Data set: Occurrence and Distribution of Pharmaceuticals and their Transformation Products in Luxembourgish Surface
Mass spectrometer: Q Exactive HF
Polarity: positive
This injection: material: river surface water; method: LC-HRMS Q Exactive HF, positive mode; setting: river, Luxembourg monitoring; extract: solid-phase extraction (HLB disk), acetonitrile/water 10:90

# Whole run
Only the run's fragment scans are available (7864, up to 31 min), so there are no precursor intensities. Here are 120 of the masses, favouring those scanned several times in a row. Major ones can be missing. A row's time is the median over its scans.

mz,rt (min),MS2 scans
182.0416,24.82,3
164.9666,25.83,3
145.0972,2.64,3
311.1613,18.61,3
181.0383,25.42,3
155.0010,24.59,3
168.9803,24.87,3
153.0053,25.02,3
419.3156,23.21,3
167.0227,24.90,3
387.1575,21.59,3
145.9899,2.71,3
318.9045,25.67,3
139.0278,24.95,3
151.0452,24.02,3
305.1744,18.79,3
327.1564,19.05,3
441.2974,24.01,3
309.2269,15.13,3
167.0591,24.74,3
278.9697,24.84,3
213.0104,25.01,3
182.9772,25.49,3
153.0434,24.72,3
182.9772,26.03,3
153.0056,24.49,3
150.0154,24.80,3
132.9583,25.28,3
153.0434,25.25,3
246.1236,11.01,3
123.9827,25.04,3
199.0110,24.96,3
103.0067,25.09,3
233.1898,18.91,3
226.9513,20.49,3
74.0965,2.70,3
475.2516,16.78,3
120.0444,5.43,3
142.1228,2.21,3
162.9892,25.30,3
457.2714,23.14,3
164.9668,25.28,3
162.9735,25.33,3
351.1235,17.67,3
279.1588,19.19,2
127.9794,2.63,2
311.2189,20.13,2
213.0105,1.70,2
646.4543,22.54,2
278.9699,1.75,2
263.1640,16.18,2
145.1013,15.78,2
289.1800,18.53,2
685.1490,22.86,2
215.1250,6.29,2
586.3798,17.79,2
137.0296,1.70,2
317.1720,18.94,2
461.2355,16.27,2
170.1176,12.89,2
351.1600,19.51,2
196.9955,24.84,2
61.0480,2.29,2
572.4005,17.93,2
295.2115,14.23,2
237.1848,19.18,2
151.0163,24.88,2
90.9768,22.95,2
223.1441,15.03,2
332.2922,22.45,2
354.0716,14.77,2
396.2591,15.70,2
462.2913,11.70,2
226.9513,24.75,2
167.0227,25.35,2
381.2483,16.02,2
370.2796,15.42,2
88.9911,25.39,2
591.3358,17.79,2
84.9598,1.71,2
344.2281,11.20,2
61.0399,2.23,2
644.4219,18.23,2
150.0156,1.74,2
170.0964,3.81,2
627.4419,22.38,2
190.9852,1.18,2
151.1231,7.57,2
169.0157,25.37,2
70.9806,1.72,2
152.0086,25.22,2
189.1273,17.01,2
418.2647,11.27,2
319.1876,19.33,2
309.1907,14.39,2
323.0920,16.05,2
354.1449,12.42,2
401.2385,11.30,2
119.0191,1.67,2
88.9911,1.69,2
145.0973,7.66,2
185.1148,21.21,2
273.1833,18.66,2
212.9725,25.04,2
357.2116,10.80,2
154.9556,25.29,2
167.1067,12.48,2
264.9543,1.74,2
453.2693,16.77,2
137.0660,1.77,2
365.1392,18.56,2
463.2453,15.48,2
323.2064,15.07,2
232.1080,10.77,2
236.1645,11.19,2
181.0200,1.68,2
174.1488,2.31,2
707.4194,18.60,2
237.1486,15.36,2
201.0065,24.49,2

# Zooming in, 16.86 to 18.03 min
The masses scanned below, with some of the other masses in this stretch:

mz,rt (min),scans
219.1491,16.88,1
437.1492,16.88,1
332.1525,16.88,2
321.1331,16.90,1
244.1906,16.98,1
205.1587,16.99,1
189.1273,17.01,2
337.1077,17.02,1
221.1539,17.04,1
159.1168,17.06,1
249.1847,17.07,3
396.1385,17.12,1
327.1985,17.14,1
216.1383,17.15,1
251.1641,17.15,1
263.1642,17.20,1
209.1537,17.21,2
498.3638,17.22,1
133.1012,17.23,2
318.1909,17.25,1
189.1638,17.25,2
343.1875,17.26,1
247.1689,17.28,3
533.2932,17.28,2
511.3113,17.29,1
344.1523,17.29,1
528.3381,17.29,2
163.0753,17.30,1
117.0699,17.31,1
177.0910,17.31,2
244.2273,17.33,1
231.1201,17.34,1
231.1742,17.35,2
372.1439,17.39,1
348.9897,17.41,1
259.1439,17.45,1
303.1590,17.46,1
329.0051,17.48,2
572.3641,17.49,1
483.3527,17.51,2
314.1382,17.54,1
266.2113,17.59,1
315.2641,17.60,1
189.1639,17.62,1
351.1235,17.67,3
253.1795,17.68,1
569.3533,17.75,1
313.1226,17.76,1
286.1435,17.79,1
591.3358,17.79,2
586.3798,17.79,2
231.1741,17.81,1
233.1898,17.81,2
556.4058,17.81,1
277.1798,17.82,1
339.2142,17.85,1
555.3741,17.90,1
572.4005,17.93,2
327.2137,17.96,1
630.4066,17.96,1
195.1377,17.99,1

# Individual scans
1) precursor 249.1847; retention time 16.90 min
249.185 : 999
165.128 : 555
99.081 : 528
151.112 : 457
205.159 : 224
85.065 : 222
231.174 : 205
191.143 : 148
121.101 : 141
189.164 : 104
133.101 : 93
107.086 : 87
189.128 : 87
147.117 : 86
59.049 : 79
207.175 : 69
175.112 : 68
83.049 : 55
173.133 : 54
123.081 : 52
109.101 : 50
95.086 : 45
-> Composition C16H25O2+; not identified further.
Annotated peaks:
249.185 = precursor
231.174 = C16H23O+ loss of H2O
207.175 = C14H23O+ loss of C2H2O
205.159 = C14H21O+ loss of C2H4O
191.143 = C13H19O+ loss of C3H6O
189.164 = C14H21+ loss of C2H4O2
189.128 = C13H17O+ loss of C3H8O
175.112 = C12H15O+ loss of C4H10O
173.133 = C13H17+ loss of C3H8O2
165.128 = C11H17O+ loss of C5H8O
151.112 = C10H15O+ loss of C6H10O
147.117 = C11H15+
133.101 = C10H13+
123.081 = C8H11O+
121.101 = C9H13+
109.101 = C8H13+
107.086 = C8H11+
99.081 = C6H11O+
95.086 = C7H11+
85.065 = C5H9O+
83.049 = C5H7O+
59.049 = C3H7O+

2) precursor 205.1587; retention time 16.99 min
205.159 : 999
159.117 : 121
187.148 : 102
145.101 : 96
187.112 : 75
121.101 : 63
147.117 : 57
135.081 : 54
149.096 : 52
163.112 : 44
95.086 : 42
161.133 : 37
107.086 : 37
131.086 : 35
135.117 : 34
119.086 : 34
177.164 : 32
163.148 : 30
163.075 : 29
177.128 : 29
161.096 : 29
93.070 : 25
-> Composition C14H21O+; not identified further.
Annotated peaks:
205.159 = precursor
187.148 = C14H19+ loss of H2O
177.164 = C13H21+ loss of CO
177.128 = C12H17O+ loss of C2H4
163.148 = C12H19+ loss of C2H2O
163.112 = C11H15O+ loss of C3H6
161.133 = C12H17+ loss of C2H4O
161.096 = C11H13O+ loss of C3H8
159.117 = C12H15+ loss of C2H6O
149.096 = C10H13O+ loss of C4H8
147.117 = C11H15+ loss of C3H6O
145.101 = C11H13+ loss of C3H8O
135.117 = C10H15+ loss of C4H6O
135.081 = C9H11O+ loss of C5H10
131.086 = C10H11+ loss of C4H10O
121.101 = C9H13+ loss of C5H8O
119.086 = C9H11+ loss of C5H10O
107.086 = C8H11+ loss of C6H10O
95.086 = C7H11+
93.070 = C7H9+

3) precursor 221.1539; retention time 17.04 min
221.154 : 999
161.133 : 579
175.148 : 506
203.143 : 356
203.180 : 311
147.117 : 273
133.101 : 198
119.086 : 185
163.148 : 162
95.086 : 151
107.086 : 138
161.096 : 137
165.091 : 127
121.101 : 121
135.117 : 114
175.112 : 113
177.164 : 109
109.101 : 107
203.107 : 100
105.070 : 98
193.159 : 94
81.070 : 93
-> Composition C14H21O2+; not identified further.
Annotated peaks:
221.154 = precursor
203.143 = C14H19O+ loss of H2O
193.159 = C13H21O+ loss of CO
177.164 = C13H21+ loss of CO2
175.148 = C13H19+ loss of CH2O2
175.112 = C12H15O+ loss of C2H6O
165.091 = C10H13O2+ loss of C4H8
163.148 = C12H19+ loss of C2H2O2
161.133 = C12H17+ loss of C2H4O2
161.096 = C11H13O+ loss of C3H8O
147.117 = C11H15+ loss of C3H6O2
135.117 = C10H15+ loss of C4H6O2
133.101 = C10H13+ loss of C4H8O2
121.101 = C9H13+
119.086 = C9H11+
109.101 = C8H13+
107.086 = C8H11+
105.070 = C8H9+
95.086 = C7H11+
81.070 = C6H9+

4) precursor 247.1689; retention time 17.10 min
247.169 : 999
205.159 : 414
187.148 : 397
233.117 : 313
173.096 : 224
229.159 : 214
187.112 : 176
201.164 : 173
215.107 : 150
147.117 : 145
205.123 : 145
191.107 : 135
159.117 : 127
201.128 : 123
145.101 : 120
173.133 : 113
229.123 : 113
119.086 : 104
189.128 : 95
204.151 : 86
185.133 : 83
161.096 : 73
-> Composition C16H23O2+; not identified further.
Annotated peaks:
247.169 = precursor
229.159 = C16H21O+ loss of H2O
205.159 = C14H21O+ loss of C2H2O
205.123 = C13H17O2+ loss of C3H6
204.151 = C14H20O+•
201.164 = C15H21+ loss of CH2O2
201.128 = C14H17O+ loss of C2H6O
191.107 = C12H15O2+ loss of C4H8
189.128 = C13H17O+ loss of C3H6O
187.148 = C14H19+ loss of C2H4O2
187.112 = C13H15O+ loss of C3H8O
185.133 = C14H17+ loss of C2H6O2
173.133 = C13H17+ loss of C3H6O2
173.096 = C12H13O+ loss of C4H10O
161.096 = C11H13O+ loss of C5H10O
159.117 = C12H15+ loss of C4H8O2
147.117 = C11H15+
145.101 = C11H13+
119.086 = C9H11+

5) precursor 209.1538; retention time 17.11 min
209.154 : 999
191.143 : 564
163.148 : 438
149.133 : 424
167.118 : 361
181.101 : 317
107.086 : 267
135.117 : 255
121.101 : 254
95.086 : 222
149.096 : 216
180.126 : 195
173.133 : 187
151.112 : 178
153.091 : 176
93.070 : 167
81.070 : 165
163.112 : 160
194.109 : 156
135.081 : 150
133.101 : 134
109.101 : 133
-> Composition C13H21O2+; not identified further.
Structure candidates for C13H20O2 [M+H]+, most likely first:
CC(=O)C=CC12OC1(C)CCCC2(C)C (0.14)
hydroxy-beta-ionone, CC(=O)C=CC1=C(C)CC(O)CC1(C)C (0.04)
something else (0.82)
Annotated peaks:
209.154 = precursor
191.143 = C13H19O+ loss of H2O
173.133 = C13H17+ loss of 2 H2O
163.148 = C12H19+ loss of CH2O2
163.112 = C11H15O+ loss of C2H6O
153.091 = C9H13O2+ loss of C4H8
151.112 = C10H15O+ loss of C3H6O
149.133 = C11H17+ loss of C2H4O2
149.096 = C10H13O+ loss of C3H8O
135.117 = C10H15+ loss of C3H6O2
135.081 = C9H11O+ loss of C4H10O
133.101 = C10H13+ loss of C3H8O2
121.101 = C9H13+ loss of C4H8O2
109.101 = C8H13+
107.086 = C8H11+
95.086 = C7H11+
93.070 = C7H9+
81.070 = C6H9+

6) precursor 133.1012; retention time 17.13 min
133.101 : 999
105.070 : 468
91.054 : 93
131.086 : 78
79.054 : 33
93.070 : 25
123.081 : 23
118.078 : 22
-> Composition C10H13+; not identified further.
Annotated peaks:
133.101 = precursor
105.070 = C8H9+ loss of C2H4
93.070 = C7H9+ loss of C3H4
91.054 = C7H7+ loss of C3H6
79.054 = C6H7+ loss of C4H6

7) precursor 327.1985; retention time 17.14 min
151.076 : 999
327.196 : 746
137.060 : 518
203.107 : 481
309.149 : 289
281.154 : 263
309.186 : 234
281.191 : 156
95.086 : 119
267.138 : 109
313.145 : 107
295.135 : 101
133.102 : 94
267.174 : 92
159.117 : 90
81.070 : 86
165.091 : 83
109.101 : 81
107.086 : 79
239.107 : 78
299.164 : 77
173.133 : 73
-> Tentative composition C18H31O3S+.

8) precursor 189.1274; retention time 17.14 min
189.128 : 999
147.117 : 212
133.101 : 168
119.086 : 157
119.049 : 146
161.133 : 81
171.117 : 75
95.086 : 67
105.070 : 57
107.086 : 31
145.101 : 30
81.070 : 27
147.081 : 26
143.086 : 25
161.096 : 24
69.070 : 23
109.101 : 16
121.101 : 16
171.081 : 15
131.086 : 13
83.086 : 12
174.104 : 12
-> Composition C13H17O+; not identified further.
Annotated peaks:
189.128 = precursor
171.117 = C13H15+ loss of H2O
161.133 = C12H17+ loss of CO
161.096 = C11H13O+ loss of C2H4
147.117 = C11H15+ loss of C2H2O
147.081 = C10H11O+ loss of C3H6
145.101 = C11H13+ loss of C2H4O
143.086 = C11H11+ loss of C2H6O
133.101 = C10H13+ loss of C3H4O
131.086 = C10H11+ loss of C3H6O
121.101 = C9H13+ loss of C4H4O
119.086 = C9H11+ loss of C4H6O
119.049 = C8H7O+ loss of C5H10
109.101 = C8H13+ loss of C5H4O
107.086 = C8H11+ loss of C5H6O
105.070 = C8H9+ loss of C5H8O
95.086 = C7H11+ loss of C6H6O
83.086 = C6H11+
81.070 = C6H9+
69.070 = C5H9+

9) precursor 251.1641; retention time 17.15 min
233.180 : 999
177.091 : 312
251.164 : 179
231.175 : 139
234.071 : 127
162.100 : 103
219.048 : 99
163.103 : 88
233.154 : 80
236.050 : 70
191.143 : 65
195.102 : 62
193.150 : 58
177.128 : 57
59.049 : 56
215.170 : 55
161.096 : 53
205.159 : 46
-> C15H23O3+; most likely C15H22O3 as [M+H]+. No structure assigned. Much of the strong signal is not assigned to this ion.

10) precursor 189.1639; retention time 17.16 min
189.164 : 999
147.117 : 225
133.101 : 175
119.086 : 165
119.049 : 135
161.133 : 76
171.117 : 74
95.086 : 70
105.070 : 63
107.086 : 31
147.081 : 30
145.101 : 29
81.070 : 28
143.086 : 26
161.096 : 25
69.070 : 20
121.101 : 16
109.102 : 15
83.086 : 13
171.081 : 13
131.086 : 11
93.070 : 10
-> Composition C14H21+; not identified further. Possibly formed in the source.
Annotated peaks:
189.164 = precursor
161.133 = C12H17+ loss of C2H4
147.117 = C11H15+ loss of C3H6
145.101 = C11H13+ loss of C3H8
133.101 = C10H13+ loss of C4H8
131.086 = C10H11+ loss of C4H10
121.101 = C9H13+ loss of C5H8
119.086 = C9H11+ loss of C5H10
109.102 = C8H13+ loss of C6H8
107.086 = C8H11+ loss of C6H10
105.070 = C8H9+ loss of C6H12
95.086 = C7H11+ loss of C7H10
93.070 = C7H9+ loss of C7H12
83.086 = C6H11+
81.070 = C6H9+
69.070 = C5H9+

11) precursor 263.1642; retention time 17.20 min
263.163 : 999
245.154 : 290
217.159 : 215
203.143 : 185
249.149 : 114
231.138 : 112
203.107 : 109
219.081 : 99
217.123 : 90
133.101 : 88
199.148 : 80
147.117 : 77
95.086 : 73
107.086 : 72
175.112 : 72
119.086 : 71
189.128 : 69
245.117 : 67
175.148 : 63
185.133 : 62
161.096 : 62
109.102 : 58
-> Composition C16H23O3+; not identified further.
Annotated peaks:
263.163 = precursor
249.149 = C15H21O3+ loss of CH2
245.154 = C16H21O2+ loss of H2O
231.138 = C15H19O2+ loss of CH4O
217.159 = C15H21O+ loss of CH2O2
217.123 = C14H17O2+ loss of C2H6O
203.143 = C14H19O+ loss of C2H4O2
203.107 = C13H15O2+ loss of C3H8O
199.148 = C15H19+ loss of CH2O2 + H2O
189.128 = C13H17O+ loss of C3H6O2
185.133 = C14H17+ loss of C2H6O3
175.148 = C13H19+ loss of C3H4O3
175.112 = C12H15O+ loss of C4H8O2
161.096 = C11H13O+
147.117 = C11H15+
133.101 = C10H13+
119.086 = C9H11+
109.102 = C8H13+
107.086 = C8H11+
95.086 = C7H11+

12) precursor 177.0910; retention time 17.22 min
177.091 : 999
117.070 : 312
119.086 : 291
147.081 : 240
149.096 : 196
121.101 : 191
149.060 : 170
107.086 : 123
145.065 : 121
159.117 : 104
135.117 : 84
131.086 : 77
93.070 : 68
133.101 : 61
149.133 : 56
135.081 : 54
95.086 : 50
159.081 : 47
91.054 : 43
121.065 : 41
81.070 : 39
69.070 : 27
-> Composition C11H13O2+; not identified further.
Annotated peaks:
177.091 = precursor
159.081 = C11H11O+ loss of H2O
149.096 = C10H13O+ loss of CO
149.060 = C9H9O2+ loss of C2H4
147.081 = C10H11O+ loss of CH2O
145.065 = C10H9O+ loss of CH4O
135.081 = C9H11O+ loss of C2H2O
133.101 = C10H13+ loss of CO2
131.086 = C10H11+ loss of CH2O2
121.101 = C9H13+ loss of C2O2
121.065 = C8H9O+ loss of C3H4O
119.086 = C9H11+ loss of C2H2O2
117.070 = C9H9+ loss of C2H4O2
107.086 = C8H11+ loss of C3H2O2
95.086 = C7H11+ loss of C4H2O2
93.070 = C7H9+ loss of C4H4O2
91.054 = C7H7+ loss of C4H6O2
81.070 = C6H9+ loss of C5H4O2
69.070 = C5H9+

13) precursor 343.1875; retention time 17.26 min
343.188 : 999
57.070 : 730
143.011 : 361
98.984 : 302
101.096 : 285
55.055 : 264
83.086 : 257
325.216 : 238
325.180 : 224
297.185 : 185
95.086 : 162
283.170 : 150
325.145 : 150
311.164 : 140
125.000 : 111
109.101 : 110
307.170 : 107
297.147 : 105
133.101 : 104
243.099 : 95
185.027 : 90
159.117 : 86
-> C14H32O7P+; most likely C14H31O7P as [M+H]+. No structure assigned.
Structure candidates for C14H31O7P [M+H]+, most likely first:
bis(2-butoxyethyl) 2-hydroxyethyl phosphate, CCCCOCCOP(=O)(OCCO)OCCOCCCC (0.19)
CCCCOCCOCCOP(=O)(O)OCCOCCCC (in silico) (0.05)
something else (0.76)
Annotated peaks:
343.188 = precursor
297.147 = C12H26O6P+ loss of C2H6O
243.099 = C8H20O6P+
159.117 = C12H15+
143.011 = C2H8O5P+
133.101 = C10H13+
125.000 = C2H6O4P+
109.101 = C8H13+
101.096 = C6H13O+
98.984 = H4O4P+
95.086 = C7H11+
83.086 = C6H11+
57.070 = C4H9+
55.055 = C4H7+

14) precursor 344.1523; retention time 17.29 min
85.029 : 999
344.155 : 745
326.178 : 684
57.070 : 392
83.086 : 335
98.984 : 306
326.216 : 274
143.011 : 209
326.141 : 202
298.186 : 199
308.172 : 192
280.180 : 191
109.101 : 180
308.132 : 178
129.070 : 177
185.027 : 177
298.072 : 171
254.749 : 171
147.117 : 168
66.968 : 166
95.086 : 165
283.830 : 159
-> Neutral losses: H2O to 326.141, 2 H2O to 308.132. By mass alone: 147.117 C11H15+, 129.070 C10H9+, 109.101 C8H13+, 95.086 C7H11+, 85.029 C4H5O2+, 83.086 C6H11+, 57.070 C4H9+. No formula scored well. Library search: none.

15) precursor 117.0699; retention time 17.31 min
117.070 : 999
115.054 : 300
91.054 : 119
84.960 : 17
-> Composition C9H9+; not identified further.

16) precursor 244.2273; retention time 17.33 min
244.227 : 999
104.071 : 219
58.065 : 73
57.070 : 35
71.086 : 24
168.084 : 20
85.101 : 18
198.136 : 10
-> C14H30NO2+; most likely C14H29NO2 as [M+H]+. No structure assigned. Class: Carboxylic acids and derivatives.
Structure candidates for C14H29NO2 [M+H]+, most likely first:
carboxymethyl-decyl-dimethylazanium, CCCCCCCCCC[N+](C)(C)CC(=O)[O-] (0.17)
CCCCCCCCC(C)NC(CC)C(=O)O (in silico) (0.03)
something else (0.80)
Annotated peaks:
244.227 = precursor
104.071 = C4H10NO2+
85.101 = C6H13+
71.086 = C5H11+
58.065 = C3H8N+
57.070 = C4H9+

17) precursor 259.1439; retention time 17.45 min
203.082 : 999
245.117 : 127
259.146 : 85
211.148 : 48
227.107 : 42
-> Tentative composition C15H19N2O2+.
Annotated peaks:
259.146 = precursor
203.082 = C11H11N2O2+ loss of C4H8

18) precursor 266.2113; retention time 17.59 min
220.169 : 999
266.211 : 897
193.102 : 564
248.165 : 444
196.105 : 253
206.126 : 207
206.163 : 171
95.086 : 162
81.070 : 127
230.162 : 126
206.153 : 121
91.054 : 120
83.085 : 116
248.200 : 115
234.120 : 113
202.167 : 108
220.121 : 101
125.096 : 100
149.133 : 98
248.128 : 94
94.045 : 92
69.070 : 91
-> C16H28NO2+; most likely C16H27NO2 as [M+H]+. No structure assigned.

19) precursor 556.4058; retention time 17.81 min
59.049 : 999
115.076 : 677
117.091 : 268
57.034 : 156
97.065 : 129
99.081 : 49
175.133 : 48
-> C27H58NO10+; most likely C27H54O10 as [M+NH4]+. No structure assigned. Class: Organooxygen compounds.
Structure candidates for C27H54O10 [M+NH4]+, most likely first:
CC(O)COC(C)COC(C)COC(C)COC(C)COC(C)COC(C)COC(C)COCC1CO1 (in silico) (0.11)
CC(CO)OCC(C)OCC(C)OCC(C)OCC(C)OCC(C)OCC(C)OCC(C)OCC1CO1 (in silico) (0.03)
something else (0.86)
Annotated peaks:
175.133 = C9H19O3+
117.091 = C6H13O2+
115.076 = C6H11O2+
99.081 = C6H11O+
97.065 = C6H9O+
59.049 = C3H7O+
57.034 = C3H5O+

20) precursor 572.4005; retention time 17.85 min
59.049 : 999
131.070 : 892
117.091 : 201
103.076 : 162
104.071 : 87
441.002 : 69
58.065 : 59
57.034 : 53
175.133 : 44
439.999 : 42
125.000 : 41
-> C27H58NO11+; most likely C27H54O11 as [M+NH4]+. No structure assigned.
Structure candidates for C27H54O11 [M+NH4]+, most likely first:
CC(O)COC(C)COC(C)COC(C)COC(C)COC(C)COC(C)COC(C)COC(C)C(=O)O (in silico) (0.10)
CC(O)COC(C)COC(C)COC(C)C(=O)OC(C)COC(C)COC(C)COC(C)COC(C)CO (0.08)
CC(O)COC(C)COC(C)COC(C)COC(C)COC(C)COC(C)COC(C)COCCC(=O)O (0.07)
something else (0.75)
Annotated peaks:
175.133 = C9H19O3+
131.070 = C6H11O3+
117.091 = C6H13O2+
103.076 = C5H11O2+
59.049 = C3H7O+
57.034 = C3H5O+

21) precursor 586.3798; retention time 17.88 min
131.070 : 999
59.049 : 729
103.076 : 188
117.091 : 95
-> C27H56NO12+; most likely C27H52O12 as [M+NH4]+. No structure assigned.
Annotated peaks:
131.070 = C6H11O3+
117.091 = C6H13O2+
103.076 = C5H11O2+
59.049 = C3H7O+

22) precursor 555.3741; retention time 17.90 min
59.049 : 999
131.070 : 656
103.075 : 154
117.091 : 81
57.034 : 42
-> Elutes with scan 20, and the two masses fit one molecule, C27H54O11, as [M+NH4]+ there and [M+H]+ here. So this ion is probably C27H55O11+.
Annotated peaks:
131.070 = C6H11O3+
117.091 = C6H13O2+
103.075 = C5H11O2+
59.049 = C3H7O+
57.034 = C3H5O+

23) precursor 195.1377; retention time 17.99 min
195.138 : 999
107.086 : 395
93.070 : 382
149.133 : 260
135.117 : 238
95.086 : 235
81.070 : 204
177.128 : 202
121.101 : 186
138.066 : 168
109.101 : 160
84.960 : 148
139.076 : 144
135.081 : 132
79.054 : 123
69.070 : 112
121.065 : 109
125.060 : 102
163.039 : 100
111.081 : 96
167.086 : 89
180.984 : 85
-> Composition C12H19O2+; not identified further.
Annotated peaks:
195.138 = precursor
177.128 = C12H17O+ loss of H2O
149.133 = C11H17+ loss of CH2O2
139.076 = C8H11O2+ loss of C4H8
135.117 = C10H15+ loss of C2H4O2
135.081 = C9H11O+ loss of C3H8O
125.060 = C7H9O2+ loss of C5H10
121.101 = C9H13+ loss of C3H6O2
121.065 = C8H9O+ loss of C4H10O
111.081 = C7H11O+ loss of C5H8O
109.101 = C8H13+ loss of C4H6O2
107.086 = C8H11+ loss of C4H8O2
95.086 = C7H11+
93.070 = C7H9+
81.070 = C6H9+
79.054 = C6H7+
69.070 = C5H9+

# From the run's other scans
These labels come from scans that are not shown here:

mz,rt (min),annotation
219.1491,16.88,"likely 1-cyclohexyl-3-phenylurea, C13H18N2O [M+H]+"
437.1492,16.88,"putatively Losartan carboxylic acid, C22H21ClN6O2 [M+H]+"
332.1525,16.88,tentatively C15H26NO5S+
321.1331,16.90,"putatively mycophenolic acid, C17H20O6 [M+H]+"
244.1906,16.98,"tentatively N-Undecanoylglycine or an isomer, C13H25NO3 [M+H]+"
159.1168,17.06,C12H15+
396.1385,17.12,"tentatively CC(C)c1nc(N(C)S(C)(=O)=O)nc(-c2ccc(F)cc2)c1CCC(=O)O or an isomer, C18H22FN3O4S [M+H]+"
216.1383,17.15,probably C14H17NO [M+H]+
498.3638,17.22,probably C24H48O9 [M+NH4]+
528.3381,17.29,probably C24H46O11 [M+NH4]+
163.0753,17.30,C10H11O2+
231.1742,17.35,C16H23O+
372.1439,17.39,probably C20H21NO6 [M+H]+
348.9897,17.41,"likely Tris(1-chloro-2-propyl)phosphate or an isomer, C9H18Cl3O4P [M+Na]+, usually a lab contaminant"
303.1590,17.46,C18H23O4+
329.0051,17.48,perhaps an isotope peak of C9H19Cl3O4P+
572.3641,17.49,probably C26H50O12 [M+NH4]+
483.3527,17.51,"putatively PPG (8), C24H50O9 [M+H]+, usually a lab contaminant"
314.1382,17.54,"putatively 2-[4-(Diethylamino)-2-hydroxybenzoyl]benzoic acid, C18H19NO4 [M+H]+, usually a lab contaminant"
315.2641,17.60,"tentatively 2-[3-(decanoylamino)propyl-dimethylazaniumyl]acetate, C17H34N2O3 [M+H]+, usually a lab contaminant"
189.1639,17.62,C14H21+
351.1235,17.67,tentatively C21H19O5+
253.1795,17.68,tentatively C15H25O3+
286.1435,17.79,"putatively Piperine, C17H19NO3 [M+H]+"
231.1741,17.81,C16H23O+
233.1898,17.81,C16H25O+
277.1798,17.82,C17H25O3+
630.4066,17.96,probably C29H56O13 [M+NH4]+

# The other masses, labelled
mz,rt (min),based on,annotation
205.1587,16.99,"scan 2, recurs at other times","C14H21O+ (perhaps background, or a peak's tail)"
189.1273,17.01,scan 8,C13H17O+
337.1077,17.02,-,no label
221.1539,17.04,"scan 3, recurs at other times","C14H21O2+ (perhaps background, or a peak's tail)"
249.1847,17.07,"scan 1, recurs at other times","C16H25O2+ (perhaps background, or a peak's tail)"
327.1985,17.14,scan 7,tentatively C18H31O3S+
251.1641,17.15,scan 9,probably C15H22O3 [M+H]+ (the spectrum may be mixed)
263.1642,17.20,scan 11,C16H23O3+
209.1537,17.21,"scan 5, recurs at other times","C13H21O2+ (perhaps background, or a peak's tail)"
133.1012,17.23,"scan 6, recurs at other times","C10H13+ (perhaps background, or a peak's tail)"
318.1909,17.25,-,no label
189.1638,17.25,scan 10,C14H21+
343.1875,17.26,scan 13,probably C14H31O7P [M+H]+
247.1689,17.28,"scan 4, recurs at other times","C16H23O2+ (perhaps background, or a peak's tail)"
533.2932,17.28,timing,probably [M+Na]+ of the molecule that gives 528.3381 (C24H46O11)
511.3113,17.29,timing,probably [M+H]+ of the molecule that gives 528.3381 (C24H46O11)
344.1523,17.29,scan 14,no label
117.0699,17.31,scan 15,probably C9H9+
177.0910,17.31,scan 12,C11H13O2+
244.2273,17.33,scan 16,probably C14H29NO2 [M+H]+
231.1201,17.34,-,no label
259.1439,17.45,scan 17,tentatively C15H19N2O2+
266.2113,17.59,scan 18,probably C16H27NO2 [M+H]+
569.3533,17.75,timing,probably [M+H]+ of the molecule that gives 586.3798 (C27H52O12)
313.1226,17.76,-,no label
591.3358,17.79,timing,probably [M+Na]+ of the molecule that gives 586.3798 (C27H52O12)
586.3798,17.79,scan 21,probably C27H52O12 [M+NH4]+
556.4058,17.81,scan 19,probably C27H54O10 [M+NH4]+
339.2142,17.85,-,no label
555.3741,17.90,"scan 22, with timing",probably [M+H]+ of the molecule that gives 572.4005 (C27H54O11)
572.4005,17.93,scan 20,probably C27H54O11 [M+NH4]+
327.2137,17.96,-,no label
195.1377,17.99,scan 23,C12H19O2+

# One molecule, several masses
- At 17.29 min, 3 masses probably come from one molecule, C24H46O11: 528.3381 [M+NH4]+, 511.3113 [M+H]+ and 533.2932 [M+Na]+.
- At 17.79 min, 3 masses probably come from one molecule, C27H52O12: 586.3798 [M+NH4]+, 569.3533 [M+H]+ and 591.3358 [M+Na]+.
- At 17.93 min, 2 masses probably come from one molecule, C27H54O11: 572.4005 [M+NH4]+ and 555.3741 [M+H]+.